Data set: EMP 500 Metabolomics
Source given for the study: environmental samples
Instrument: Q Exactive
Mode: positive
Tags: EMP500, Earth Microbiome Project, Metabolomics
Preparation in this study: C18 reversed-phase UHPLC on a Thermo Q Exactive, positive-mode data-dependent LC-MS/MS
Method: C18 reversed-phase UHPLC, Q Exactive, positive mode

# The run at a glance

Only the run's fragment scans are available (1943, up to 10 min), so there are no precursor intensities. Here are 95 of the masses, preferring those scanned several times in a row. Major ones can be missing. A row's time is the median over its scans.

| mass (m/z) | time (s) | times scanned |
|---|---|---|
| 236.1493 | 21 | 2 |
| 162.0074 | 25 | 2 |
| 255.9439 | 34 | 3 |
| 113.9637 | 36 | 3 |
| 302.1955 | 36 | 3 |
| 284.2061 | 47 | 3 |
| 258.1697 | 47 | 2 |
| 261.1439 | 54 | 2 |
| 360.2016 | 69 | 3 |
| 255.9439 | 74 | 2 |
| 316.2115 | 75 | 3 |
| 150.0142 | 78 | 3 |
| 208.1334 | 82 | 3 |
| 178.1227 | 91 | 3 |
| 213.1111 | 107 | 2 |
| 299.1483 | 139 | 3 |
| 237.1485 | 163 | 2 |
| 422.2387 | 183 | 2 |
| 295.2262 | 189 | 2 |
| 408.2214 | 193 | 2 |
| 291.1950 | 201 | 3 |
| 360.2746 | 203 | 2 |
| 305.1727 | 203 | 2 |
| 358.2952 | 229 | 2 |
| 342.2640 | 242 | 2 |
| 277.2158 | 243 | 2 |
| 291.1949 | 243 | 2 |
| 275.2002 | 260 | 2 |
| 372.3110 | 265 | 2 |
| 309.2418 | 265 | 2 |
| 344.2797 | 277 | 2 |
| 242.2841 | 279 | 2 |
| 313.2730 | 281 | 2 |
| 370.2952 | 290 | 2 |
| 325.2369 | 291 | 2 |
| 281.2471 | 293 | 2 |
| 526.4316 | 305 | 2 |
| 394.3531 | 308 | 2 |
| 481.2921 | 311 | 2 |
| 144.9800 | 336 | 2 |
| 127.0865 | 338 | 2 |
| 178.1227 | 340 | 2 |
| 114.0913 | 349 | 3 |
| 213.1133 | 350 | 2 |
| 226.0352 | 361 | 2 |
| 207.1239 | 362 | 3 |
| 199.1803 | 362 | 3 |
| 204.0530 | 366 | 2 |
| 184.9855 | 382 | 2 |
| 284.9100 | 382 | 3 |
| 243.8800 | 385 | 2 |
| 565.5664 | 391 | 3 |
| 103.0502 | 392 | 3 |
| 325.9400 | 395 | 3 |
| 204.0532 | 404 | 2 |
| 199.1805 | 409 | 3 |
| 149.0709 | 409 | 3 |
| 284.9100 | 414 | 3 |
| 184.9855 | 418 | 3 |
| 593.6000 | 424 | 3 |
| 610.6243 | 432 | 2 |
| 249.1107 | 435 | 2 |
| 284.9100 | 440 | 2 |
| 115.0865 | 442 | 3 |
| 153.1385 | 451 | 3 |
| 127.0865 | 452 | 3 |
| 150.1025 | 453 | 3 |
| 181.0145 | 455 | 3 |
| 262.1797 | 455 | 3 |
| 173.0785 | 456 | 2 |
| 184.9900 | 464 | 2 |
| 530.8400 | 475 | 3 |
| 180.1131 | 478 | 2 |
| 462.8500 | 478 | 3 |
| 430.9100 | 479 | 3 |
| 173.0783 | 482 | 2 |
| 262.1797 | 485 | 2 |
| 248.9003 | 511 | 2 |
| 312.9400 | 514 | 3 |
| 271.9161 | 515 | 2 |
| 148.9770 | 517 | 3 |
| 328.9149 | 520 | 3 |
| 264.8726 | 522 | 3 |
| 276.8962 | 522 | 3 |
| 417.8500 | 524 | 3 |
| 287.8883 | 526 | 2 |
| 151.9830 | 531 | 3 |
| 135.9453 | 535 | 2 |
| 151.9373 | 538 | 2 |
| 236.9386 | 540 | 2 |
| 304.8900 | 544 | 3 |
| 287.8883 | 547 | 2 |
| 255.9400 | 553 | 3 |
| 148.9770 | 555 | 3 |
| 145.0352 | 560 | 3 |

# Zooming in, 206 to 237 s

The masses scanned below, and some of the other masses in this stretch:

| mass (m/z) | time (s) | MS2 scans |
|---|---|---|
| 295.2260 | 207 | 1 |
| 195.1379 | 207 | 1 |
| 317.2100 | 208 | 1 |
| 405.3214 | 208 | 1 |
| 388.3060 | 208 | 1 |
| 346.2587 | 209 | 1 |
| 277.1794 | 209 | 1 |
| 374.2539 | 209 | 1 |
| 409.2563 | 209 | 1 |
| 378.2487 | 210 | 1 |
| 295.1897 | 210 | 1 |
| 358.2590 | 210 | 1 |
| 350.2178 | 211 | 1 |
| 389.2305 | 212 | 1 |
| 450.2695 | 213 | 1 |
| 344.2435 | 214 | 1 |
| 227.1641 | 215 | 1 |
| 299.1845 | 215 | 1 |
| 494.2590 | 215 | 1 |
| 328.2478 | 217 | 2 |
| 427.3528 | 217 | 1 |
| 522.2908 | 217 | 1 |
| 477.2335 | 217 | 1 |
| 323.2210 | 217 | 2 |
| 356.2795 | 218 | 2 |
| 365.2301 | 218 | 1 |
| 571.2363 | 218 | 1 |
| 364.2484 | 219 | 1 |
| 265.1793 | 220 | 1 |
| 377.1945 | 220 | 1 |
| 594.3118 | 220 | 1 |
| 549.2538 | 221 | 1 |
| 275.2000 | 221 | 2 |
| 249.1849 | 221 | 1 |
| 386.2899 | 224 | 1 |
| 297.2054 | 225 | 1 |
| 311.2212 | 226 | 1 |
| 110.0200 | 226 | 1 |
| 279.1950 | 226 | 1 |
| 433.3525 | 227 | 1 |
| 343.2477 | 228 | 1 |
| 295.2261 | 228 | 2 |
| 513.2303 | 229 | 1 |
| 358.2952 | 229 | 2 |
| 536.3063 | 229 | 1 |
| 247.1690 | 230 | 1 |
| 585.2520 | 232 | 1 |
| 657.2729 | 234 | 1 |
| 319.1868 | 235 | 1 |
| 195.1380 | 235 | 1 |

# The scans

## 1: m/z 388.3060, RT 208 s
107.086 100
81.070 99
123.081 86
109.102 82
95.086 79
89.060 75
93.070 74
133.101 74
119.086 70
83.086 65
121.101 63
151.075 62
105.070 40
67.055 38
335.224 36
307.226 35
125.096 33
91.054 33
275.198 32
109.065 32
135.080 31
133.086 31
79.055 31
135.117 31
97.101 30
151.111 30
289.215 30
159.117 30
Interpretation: Tentative composition C21H42NO5+.
Peaks: 67.055 C5H7+ | 79.055 C6H7+ | 81.070 C6H9+ | 83.086 C6H11+ | 91.054 C7H7+ | 93.070 C7H9+ | 95.086 C7H11+ | 97.101 C7H13+ | 105.070 C8H9+ | 107.086 C8H11+ | 109.065 C7H9O+ | 109.102 C8H13+ | 119.086 C9H11+ | 121.101 C9H13+ | 123.081 C8H11O+ | 125.096 C8H13O+ | 133.101 C10H13+ | 135.080 C9H11O+ | 135.117 C10H15+ | 151.075 C9H11O2+ | 151.111 C10H15O+ | 159.117 C12H15+ | 289.215 C19H29O2+ | 307.226 C19H31O3+

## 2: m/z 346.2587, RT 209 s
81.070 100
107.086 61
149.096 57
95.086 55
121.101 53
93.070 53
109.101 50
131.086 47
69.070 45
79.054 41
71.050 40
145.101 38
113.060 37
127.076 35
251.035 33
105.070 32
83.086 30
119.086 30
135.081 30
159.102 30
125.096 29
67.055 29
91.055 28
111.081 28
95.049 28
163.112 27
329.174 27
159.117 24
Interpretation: Likely formula C18H32O5 ([M+NH4]+, ion C18H36NO5+).
Peaks: 67.055 C5H7+ | 69.070 C5H9+ | 71.050 C4H7O+ | 79.054 C6H7+ | 81.070 C6H9+ | 83.086 C6H11+ | 91.055 C7H7+ | 93.070 C7H9+ | 95.049 C6H7O+ | 95.086 C7H11+ | 105.070 C8H9+ | 107.086 C8H11+ | 109.101 C8H13+ | 111.081 C7H11O+ | 113.060 C6H9O2+ | 119.086 C9H11+ | 121.101 C9H13+ | 125.096 C8H13O+ | 127.076 C7H11O2+ | 131.086 C10H11+ | 135.081 C9H11O+ | 145.101 C11H13+ | 149.096 C10H13O+ | 159.102 C8H15O3+ | 159.117 C12H15+ | 163.112 C11H15O+

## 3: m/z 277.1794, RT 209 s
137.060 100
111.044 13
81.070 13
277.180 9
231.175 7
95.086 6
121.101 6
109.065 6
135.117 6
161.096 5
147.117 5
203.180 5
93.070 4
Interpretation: Composition C17H25O3+; not identified further.
Peaks: 81.070 C6H9+ | 93.070 C7H9+ | 95.086 C7H11+ | 109.065 C7H9O+ | 111.044 C6H7O2+ | 121.101 C9H13+ | 135.117 C10H15+ | 137.060 C8H9O2+ | 147.117 C11H15+ | 161.096 C11H13O+ | 203.180 C15H23+ (C2H2O3 lost) | 231.175 C16H23O+ (CH2O2 lost) | 277.180 C17H25O3+ (precursor)

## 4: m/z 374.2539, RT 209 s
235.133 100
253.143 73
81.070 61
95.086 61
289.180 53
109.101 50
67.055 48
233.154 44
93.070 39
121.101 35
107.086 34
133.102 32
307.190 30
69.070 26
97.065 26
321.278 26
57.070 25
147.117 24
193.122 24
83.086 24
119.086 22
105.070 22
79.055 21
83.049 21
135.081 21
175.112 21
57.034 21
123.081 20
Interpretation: Likely formula C19H32O6 ([M+NH4]+, ion C19H36NO6+). A better scan would help confirm this.
Peaks: 57.034 C3H5O+ | 57.070 C4H9+ | 67.055 C5H7+ | 69.070 C5H9+ | 79.055 C6H7+ | 81.070 C6H9+ | 83.049 C5H7O+ | 83.086 C6H11+ | 93.070 C7H9+ | 95.086 C7H11+ | 97.065 C6H9O+ | 105.070 C8H9+ | 107.086 C8H11+ | 109.101 C8H13+ | 119.086 C9H11+ | 121.101 C9H13+ | 123.081 C8H11O+ | 133.102 C10H13+ | 135.081 C9H11O+ | 147.117 C11H15+ | 175.112 C12H15O+ | 193.122 C12H17O2+ | 289.180 C18H25O3+ | 307.190 C18H27O4+

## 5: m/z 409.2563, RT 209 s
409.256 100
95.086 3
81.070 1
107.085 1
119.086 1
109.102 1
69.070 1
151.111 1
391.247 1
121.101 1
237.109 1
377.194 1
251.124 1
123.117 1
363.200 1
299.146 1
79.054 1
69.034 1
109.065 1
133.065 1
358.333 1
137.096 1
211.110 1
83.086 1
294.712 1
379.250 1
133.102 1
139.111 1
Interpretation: Tentative composition C21H38NaO6+. Another ion of the same compound would help confirm this.
Peaks: 69.034 C4H5O+ | 69.070 C5H9+ | 79.054 C6H7+ | 81.070 C6H9+ | 83.086 C6H11+ | 95.086 C7H11+ | 107.085 C8H11+ | 109.065 C7H9O+ | 109.102 C8H13+ | 119.086 C9H11+ | 121.101 C9H13+ | 123.117 C9H15+ | 133.065 C9H9O+ | 133.102 C10H13+ | 137.096 C9H13O+ | 139.111 C9H15O+ | 151.111 C10H15O+ | 237.109 C11H18NaO4+ | 251.124 C12H20NaO4+ | 299.146 C13H24NaO6+ | 391.247 C21H36NaO5+ (H2O lost) | 409.256 C21H38NaO6+ (precursor)

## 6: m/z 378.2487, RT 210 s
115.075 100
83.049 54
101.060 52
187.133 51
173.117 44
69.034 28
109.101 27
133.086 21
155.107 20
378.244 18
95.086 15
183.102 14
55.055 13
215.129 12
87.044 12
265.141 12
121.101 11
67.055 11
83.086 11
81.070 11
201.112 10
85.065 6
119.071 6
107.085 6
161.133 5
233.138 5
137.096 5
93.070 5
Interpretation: Likely formula C18H32O7 ([M+NH4]+, ion C18H36NO7+).
Peaks: 55.055 C4H7+ | 67.055 C5H7+ | 69.034 C4H5O+ | 81.070 C6H9+ | 83.049 C5H7O+ | 83.086 C6H11+ | 85.065 C5H9O+ | 87.044 C4H7O2+ | 93.070 C7H9+ | 95.086 C7H11+ | 101.060 C5H9O2+ | 107.085 C8H11+ | 109.101 C8H13+ | 115.075 C6H11O2+ | 119.071 C5H11O3+ | 121.101 C9H13+ | 133.086 C6H13O3+ | 137.096 C9H13O+ | 155.107 C9H15O2+ | 161.133 C12H17+ | 173.117 C9H17O3+ | 183.102 C10H15O3+ | 187.133 C10H19O3+ | 201.112 C10H17O4+ | 215.129 C11H19O4+ | 233.138 C11H21O5+

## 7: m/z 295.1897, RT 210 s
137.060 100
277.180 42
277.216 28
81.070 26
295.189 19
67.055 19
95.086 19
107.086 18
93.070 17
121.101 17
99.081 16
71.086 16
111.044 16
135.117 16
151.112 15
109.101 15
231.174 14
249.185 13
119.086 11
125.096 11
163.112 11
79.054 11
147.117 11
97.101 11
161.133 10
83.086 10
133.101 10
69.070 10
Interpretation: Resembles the [M+H-2H2O]+ spectrum of FA 18:2;O3 (m/z 293.2111); the precursor differs by +O -CH2. Ion formula C17H27O4+. The link is tentative.
Peaks: 67.055 C5H7+ | 69.070 C5H9+ | 79.054 C6H7+ | 81.070 C6H9+ | 83.086 C6H11+ | 93.070 C7H9+ | 95.086 C7H11+ | 97.101 C7H13+ | 99.081 C6H11O+ | 107.086 C8H11+ | 109.101 C8H13+ | 111.044 C6H7O2+ | 119.086 C9H11+ | 121.101 C9H13+ | 125.096 C8H13O+ | 133.101 C10H13+ | 135.117 C10H15+ | 137.060 C8H9O2+ | 147.117 C11H15+ | 151.112 C10H15O+ | 161.133 C12H17+ | 163.112 C11H15O+ | 231.174 C16H23O+ (CH2O2 + H2O lost) | 249.185 C16H25O2+ (CH2O2 lost) | 277.180 C17H25O3+ (H2O lost) | 295.189 C17H27O4+ (precursor)

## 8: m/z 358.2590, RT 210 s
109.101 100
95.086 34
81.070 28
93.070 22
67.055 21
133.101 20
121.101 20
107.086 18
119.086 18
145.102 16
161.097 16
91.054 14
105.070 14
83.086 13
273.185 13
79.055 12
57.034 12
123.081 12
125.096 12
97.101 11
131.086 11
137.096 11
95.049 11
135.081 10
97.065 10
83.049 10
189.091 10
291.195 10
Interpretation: Tentative composition C19H36NO5+.
Peaks: 57.034 C3H5O+ | 67.055 C5H7+ | 79.055 C6H7+ | 81.070 C6H9+ | 83.049 C5H7O+ | 83.086 C6H11+ | 91.054 C7H7+ | 93.070 C7H9+ | 95.049 C6H7O+ | 95.086 C7H11+ | 97.065 C6H9O+ | 97.101 C7H13+ | 105.070 C8H9+ | 107.086 C8H11+ | 109.101 C8H13+ | 119.086 C9H11+ | 121.101 C9H13+ | 123.081 C8H11O+ | 125.096 C8H13O+ | 131.086 C10H11+ | 133.101 C10H13+ | 135.081 C9H11O+ | 137.096 C9H13O+ | 145.102 C11H13+ | 161.097 C11H13O+ | 189.091 C12H13O2+ | 273.185 C18H25O2+ | 291.195 C18H27O3+

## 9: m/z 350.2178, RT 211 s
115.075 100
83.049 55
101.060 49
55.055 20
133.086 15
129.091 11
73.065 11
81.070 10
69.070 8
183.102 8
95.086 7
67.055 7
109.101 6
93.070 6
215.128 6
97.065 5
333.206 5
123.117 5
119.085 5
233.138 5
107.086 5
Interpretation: Likely formula C16H28O7 ([M+NH4]+, ion C16H32NO7+).
Peaks: 55.055 C4H7+ | 67.055 C5H7+ | 69.070 C5H9+ | 73.065 C4H9O+ | 81.070 C6H9+ | 83.049 C5H7O+ | 93.070 C7H9+ | 95.086 C7H11+ | 97.065 C6H9O+ | 101.060 C5H9O2+ | 107.086 C8H11+ | 109.101 C8H13+ | 115.075 C6H11O2+ | 119.085 C9H11+ | 123.117 C9H15+ | 129.091 C7H13O2+ | 133.086 C6H13O3+ | 183.102 C10H15O3+ | 215.128 C11H19O4+ | 233.138 C11H21O5+

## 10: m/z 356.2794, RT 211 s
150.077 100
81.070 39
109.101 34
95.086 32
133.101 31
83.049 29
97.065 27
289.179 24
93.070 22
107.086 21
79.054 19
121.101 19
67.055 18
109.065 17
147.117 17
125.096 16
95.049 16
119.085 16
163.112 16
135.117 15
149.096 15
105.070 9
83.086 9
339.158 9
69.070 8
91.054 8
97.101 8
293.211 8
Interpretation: Likely formula C20H34O4 ([M+NH4]+, ion C20H38NO4+).
Peaks: 67.055 C5H7+ | 69.070 C5H9+ | 79.054 C6H7+ | 81.070 C6H9+ | 83.049 C5H7O+ | 83.086 C6H11+ | 91.054 C7H7+ | 93.070 C7H9+ | 95.049 C6H7O+ | 95.086 C7H11+ | 97.065 C6H9O+ | 97.101 C7H13+ | 105.070 C8H9+ | 107.086 C8H11+ | 109.065 C7H9O+ | 109.101 C8H13+ | 119.085 C9H11+ | 121.101 C9H13+ | 125.096 C8H13O+ | 133.101 C10H13+ | 135.117 C10H15+ | 147.117 C11H15+ | 149.096 C10H13O+ | 163.112 C11H15O+ | 293.211 C18H29O3+

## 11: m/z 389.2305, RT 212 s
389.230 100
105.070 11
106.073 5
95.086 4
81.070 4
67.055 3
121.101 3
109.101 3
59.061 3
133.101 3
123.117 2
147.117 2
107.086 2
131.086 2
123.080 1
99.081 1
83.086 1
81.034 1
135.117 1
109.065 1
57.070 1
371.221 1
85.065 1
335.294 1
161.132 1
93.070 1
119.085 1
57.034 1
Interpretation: Tentative composition C21H34NaO5+. Another ion of the same compound would help confirm this.
Peaks: 57.034 C3H5O+ | 57.070 C4H9+ | 67.055 C5H7+ | 81.034 C5H5O+ | 81.070 C6H9+ | 83.086 C6H11+ | 85.065 C5H9O+ | 93.070 C7H9+ | 95.086 C7H11+ | 99.081 C6H11O+ | 105.070 C8H9+ | 107.086 C8H11+ | 109.065 C7H9O+ | 109.101 C8H13+ | 119.085 C9H11+ | 121.101 C9H13+ | 123.080 C8H11O+ | 123.117 C9H15+ | 131.086 C10H11+ | 133.101 C10H13+ | 135.117 C10H15+ | 147.117 C11H15+ | 161.132 C12H17+ | 371.221 C21H32NaO4+ (H2O lost) | 389.230 C21H34NaO5+ (precursor)

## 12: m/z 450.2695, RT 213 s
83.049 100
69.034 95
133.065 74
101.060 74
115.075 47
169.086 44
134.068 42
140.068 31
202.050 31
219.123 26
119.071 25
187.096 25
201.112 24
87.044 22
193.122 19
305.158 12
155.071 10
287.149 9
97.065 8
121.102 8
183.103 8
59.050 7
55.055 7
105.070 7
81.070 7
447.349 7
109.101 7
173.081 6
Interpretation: Tentative composition C21H40NO9+.
Peaks: 55.055 C4H7+ | 59.050 C3H7O+ | 69.034 C4H5O+ | 81.070 C6H9+ | 83.049 C5H7O+ | 87.044 C4H7O2+ | 97.065 C6H9O+ | 101.060 C5H9O2+ | 105.070 C8H9+ | 109.101 C8H13+ | 115.075 C6H11O2+ | 119.071 C5H11O3+ | 121.102 C9H13+ | 133.065 C9H9O+ | 155.071 C8H11O3+ | 169.086 C9H13O3+ | 173.081 C8H13O4+ | 187.096 C9H15O4+ | 193.122 C12H17O2+ | 201.112 C10H17O4+ | 202.050 C11H8NO3+ | 219.123 C10H19O5+ | 287.149 C14H23O6+ | 305.158 C14H25O7+

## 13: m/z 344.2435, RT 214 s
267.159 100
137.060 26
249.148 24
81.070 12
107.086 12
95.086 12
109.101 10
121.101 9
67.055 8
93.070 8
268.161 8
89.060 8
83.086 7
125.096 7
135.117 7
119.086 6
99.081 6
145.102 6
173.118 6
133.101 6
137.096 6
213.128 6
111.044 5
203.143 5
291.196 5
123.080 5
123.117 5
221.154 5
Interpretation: Likely formula C18H30O5 ([M+NH4]+, ion C18H34NO5+). A better scan would help confirm this.
Peaks: 67.055 C5H7+ | 81.070 C6H9+ | 83.086 C6H11+ | 93.070 C7H9+ | 95.086 C7H11+ | 99.081 C6H11O+ | 107.086 C8H11+ | 109.101 C8H13+ | 111.044 C6H7O2+ | 119.086 C9H11+ | 121.101 C9H13+ | 123.080 C8H11O+ | 123.117 C9H15+ | 125.096 C8H13O+ | 133.101 C10H13+ | 135.117 C10H15+ | 137.060 C8H9O2+ | 137.096 C9H13O+ | 145.102 C11H13+ | 173.118 C9H17O3+ | 213.128 C15H17O+ | 249.148 C15H21O3+ | 267.159 C15H23O4+ | 291.196 C18H27O3+ (2 H2O + NH3 lost)

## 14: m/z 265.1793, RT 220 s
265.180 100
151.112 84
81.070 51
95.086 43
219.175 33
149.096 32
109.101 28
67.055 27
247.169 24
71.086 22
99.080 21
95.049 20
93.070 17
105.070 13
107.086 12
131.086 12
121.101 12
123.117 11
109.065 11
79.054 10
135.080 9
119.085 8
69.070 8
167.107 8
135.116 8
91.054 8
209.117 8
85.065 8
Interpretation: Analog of FA 18:3;O; mass difference -30.0470, -C2H6. So [M+H]+ of C16H24O3. The link is tentative.
Peaks: 67.055 C5H7+ | 69.070 C5H9+ | 71.086 C5H11+ | 79.054 C6H7+ | 81.070 C6H9+ | 91.054 C7H7+ | 93.070 C7H9+ | 95.049 C6H7O+ | 95.086 C7H11+ | 99.080 C6H11O+ | 105.070 C8H9+ | 107.086 C8H11+ | 109.065 C7H9O+ | 109.101 C8H13+ | 119.085 C9H11+ | 121.101 C9H13+ | 123.117 C9H15+ | 131.086 C10H11+ | 135.080 C9H11O+ | 135.116 C10H15+ | 149.096 C10H13O+ | 151.112 C10H15O+ | 219.175 C15H23O+ (CH2O2 lost) | 247.169 C16H23O2+ (H2O lost) | 265.180 C16H25O3+ (precursor)

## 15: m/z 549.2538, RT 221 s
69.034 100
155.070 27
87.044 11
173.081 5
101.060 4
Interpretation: Tentative composition C25H41O13+. Likely class: Carboxylic acids and derivatives.
Peaks: 69.034 C4H5O+ | 87.044 C4H7O2+ | 101.060 C5H9O2+ | 155.070 C8H11O3+ | 173.081 C8H13O4+

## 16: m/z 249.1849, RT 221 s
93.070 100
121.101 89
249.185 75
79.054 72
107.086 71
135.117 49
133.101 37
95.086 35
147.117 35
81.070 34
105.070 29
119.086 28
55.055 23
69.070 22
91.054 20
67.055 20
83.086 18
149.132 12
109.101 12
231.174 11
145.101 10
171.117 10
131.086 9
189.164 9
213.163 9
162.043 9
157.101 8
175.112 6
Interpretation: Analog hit: FA 18:3;O | [M+H-H2O]+ | delta -28.0313 | -C2H4. That gives C16H25O2+. The formula is firmer than the structure.
Peaks: 55.055 C4H7+ | 67.055 C5H7+ | 69.070 C5H9+ | 79.054 C6H7+ | 81.070 C6H9+ | 83.086 C6H11+ | 91.054 C7H7+ | 93.070 C7H9+ | 95.086 C7H11+ | 105.070 C8H9+ | 107.086 C8H11+ | 109.101 C8H13+ | 119.086 C9H11+ | 121.101 C9H13+ | 131.086 C10H11+ | 133.101 C10H13+ | 135.117 C10H15+ | 145.101 C11H13+ | 147.117 C11H15+ | 149.132 C11H17+ | 171.117 C13H15+ | 213.163 C16H21+ (2 H2O lost) | 231.174 C16H23O+ (H2O lost) | 249.185 C16H25O2+ (precursor)

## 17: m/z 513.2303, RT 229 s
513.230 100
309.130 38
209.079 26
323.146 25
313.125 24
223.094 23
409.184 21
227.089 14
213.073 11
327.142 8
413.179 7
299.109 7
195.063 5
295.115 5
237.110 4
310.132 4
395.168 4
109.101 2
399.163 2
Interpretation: Likely formula C23H38O11 ([M+Na]+, ion C23H38NaO11+).
Peaks: 109.101 C8H13+ | 195.063 C8H12NaO4+ | 209.079 C9H14NaO4+ | 213.073 C8H14NaO5+ | 223.094 C10H16NaO4+ | 227.089 C9H16NaO5+ | 237.110 C11H18NaO4+ | 295.115 C13H20NaO6+ | 299.109 C12H20NaO7+ | 309.130 C14H22NaO6+ | 313.125 C13H22NaO7+ | 323.146 C15H24NaO6+ | 327.142 C14H24NaO7+ | 399.163 C17H28NaO9+ | 513.230 C23H38NaO11+ (precursor)

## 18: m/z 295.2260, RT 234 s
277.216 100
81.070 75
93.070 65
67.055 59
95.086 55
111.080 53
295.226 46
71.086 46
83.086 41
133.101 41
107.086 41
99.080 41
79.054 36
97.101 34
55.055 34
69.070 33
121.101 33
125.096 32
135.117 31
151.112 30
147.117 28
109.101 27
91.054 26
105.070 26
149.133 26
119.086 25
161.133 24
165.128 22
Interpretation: Composition C18H31O3+; not identified further.
Peaks: 55.055 C4H7+ | 67.055 C5H7+ | 69.070 C5H9+ | 71.086 C5H11+ | 79.054 C6H7+ | 81.070 C6H9+ | 83.086 C6H11+ | 91.054 C7H7+ | 93.070 C7H9+ | 95.086 C7H11+ | 97.101 C7H13+ | 99.080 C6H11O+ | 105.070 C8H9+ | 107.086 C8H11+ | 109.101 C8H13+ | 111.080 C7H11O+ | 119.086 C9H11+ | 121.101 C9H13+ | 125.096 C8H13O+ | 133.101 C10H13+ | 135.117 C10H15+ | 147.117 C11H15+ | 149.133 C11H17+ | 151.112 C10H15O+ | 161.133 C12H17+ | 165.128 C11H17O+ | 277.216 C18H29O2+ (H2O lost) | 295.226 C18H31O3+ (precursor)

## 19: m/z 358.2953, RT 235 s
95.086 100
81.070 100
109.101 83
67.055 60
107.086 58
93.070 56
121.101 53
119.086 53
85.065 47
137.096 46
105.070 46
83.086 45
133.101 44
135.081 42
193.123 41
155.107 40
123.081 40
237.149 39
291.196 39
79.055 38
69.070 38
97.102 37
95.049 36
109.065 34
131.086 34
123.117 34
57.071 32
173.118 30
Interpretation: Likely formula C20H36O4 ([M+NH4]+, ion C20H40NO4+).
Peaks: 57.071 C4H9+ | 67.055 C5H7+ | 69.070 C5H9+ | 79.055 C6H7+ | 81.070 C6H9+ | 83.086 C6H11+ | 85.065 C5H9O+ | 93.070 C7H9+ | 95.049 C6H7O+ | 95.086 C7H11+ | 97.102 C7H13+ | 105.070 C8H9+ | 107.086 C8H11+ | 109.065 C7H9O+ | 109.101 C8H13+ | 119.086 C9H11+ | 121.101 C9H13+ | 123.081 C8H11O+ | 123.117 C9H15+ | 131.086 C10H11+ | 133.101 C10H13+ | 135.081 C9H11O+ | 137.096 C9H13O+ | 155.107 C9H15O2+ | 173.118 C9H17O3+ | 193.123 C12H17O2+

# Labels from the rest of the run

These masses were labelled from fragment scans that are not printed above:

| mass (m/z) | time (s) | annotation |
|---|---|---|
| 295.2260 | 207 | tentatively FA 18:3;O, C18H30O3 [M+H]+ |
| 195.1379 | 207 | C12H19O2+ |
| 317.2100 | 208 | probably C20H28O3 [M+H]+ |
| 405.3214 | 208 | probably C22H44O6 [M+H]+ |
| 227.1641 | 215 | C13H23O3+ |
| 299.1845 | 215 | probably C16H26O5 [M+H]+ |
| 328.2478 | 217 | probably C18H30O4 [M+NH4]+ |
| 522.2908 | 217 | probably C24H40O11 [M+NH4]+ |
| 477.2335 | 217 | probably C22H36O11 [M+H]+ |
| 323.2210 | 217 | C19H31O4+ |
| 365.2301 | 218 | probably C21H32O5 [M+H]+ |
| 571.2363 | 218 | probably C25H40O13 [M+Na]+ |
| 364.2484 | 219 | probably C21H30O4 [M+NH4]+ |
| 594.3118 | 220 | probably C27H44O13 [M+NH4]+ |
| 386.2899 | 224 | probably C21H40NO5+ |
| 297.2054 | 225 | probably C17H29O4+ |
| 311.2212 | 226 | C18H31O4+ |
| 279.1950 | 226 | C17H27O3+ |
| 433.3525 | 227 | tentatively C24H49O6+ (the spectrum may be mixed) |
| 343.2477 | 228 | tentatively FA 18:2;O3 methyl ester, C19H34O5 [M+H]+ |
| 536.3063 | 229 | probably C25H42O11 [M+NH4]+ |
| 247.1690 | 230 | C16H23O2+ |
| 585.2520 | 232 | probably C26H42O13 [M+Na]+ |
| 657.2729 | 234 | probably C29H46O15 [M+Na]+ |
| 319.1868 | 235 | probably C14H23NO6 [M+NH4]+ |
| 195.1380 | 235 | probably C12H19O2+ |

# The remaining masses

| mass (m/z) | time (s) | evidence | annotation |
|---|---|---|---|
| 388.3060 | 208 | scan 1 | tentatively C21H42NO5+ |
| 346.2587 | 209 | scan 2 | probably C18H32O5 [M+NH4]+ |
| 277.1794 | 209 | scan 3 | C17H25O3+ |
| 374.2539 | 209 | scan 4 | probably C19H32O6 [M+NH4]+ |
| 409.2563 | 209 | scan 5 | tentatively C21H38NaO6+ |
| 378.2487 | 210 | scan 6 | probably C18H32O7 [M+NH4]+ |
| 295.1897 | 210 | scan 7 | C17H27O4+ |
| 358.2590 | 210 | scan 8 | tentatively C19H36NO5+ |
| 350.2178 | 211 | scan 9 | probably C16H28O7 [M+NH4]+ |
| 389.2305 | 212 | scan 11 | tentatively C21H34NaO5+ |
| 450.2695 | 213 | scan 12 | tentatively C21H40NO9+ |
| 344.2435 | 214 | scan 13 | probably C18H30O5 [M+NH4]+ |
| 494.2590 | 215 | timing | probably [M+NH4]+ of the molecule that gives 477.2335 (C22H36O11) |
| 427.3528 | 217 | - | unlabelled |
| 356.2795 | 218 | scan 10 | probably C20H34O4 [M+NH4]+ |
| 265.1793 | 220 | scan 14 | probably C16H24O3 [M+H]+ |
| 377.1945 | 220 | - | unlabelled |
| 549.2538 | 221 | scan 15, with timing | probably [M+H]+ of the molecule that gives 571.2363 (C25H40O13) |
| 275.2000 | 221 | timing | probably [M+H-2H2O]+ of the molecule that gives 328.2478 (C18H30O4) |
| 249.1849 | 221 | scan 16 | C16H25O2+ |
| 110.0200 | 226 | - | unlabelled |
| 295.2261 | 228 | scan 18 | C18H31O3+ |
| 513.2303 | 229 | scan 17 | probably C23H38O11 [M+Na]+ |
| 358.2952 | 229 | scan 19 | probably C20H36O4 [M+NH4]+ |

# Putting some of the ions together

- At 217 s, 2 masses probably come from one molecule, C18H30O4: 328.2478 [M+NH4]+ and 275.2000 [M+H-2H2O]+.
- At 217 s, 2 masses probably come from one molecule, C22H36O11: 477.2335 [M+H]+ and 494.2590 [M+NH4]+.
- At 218 s, 2 masses probably come from one molecule, C25H40O13: 571.2363 [M+Na]+ and 549.2538 [M+H]+.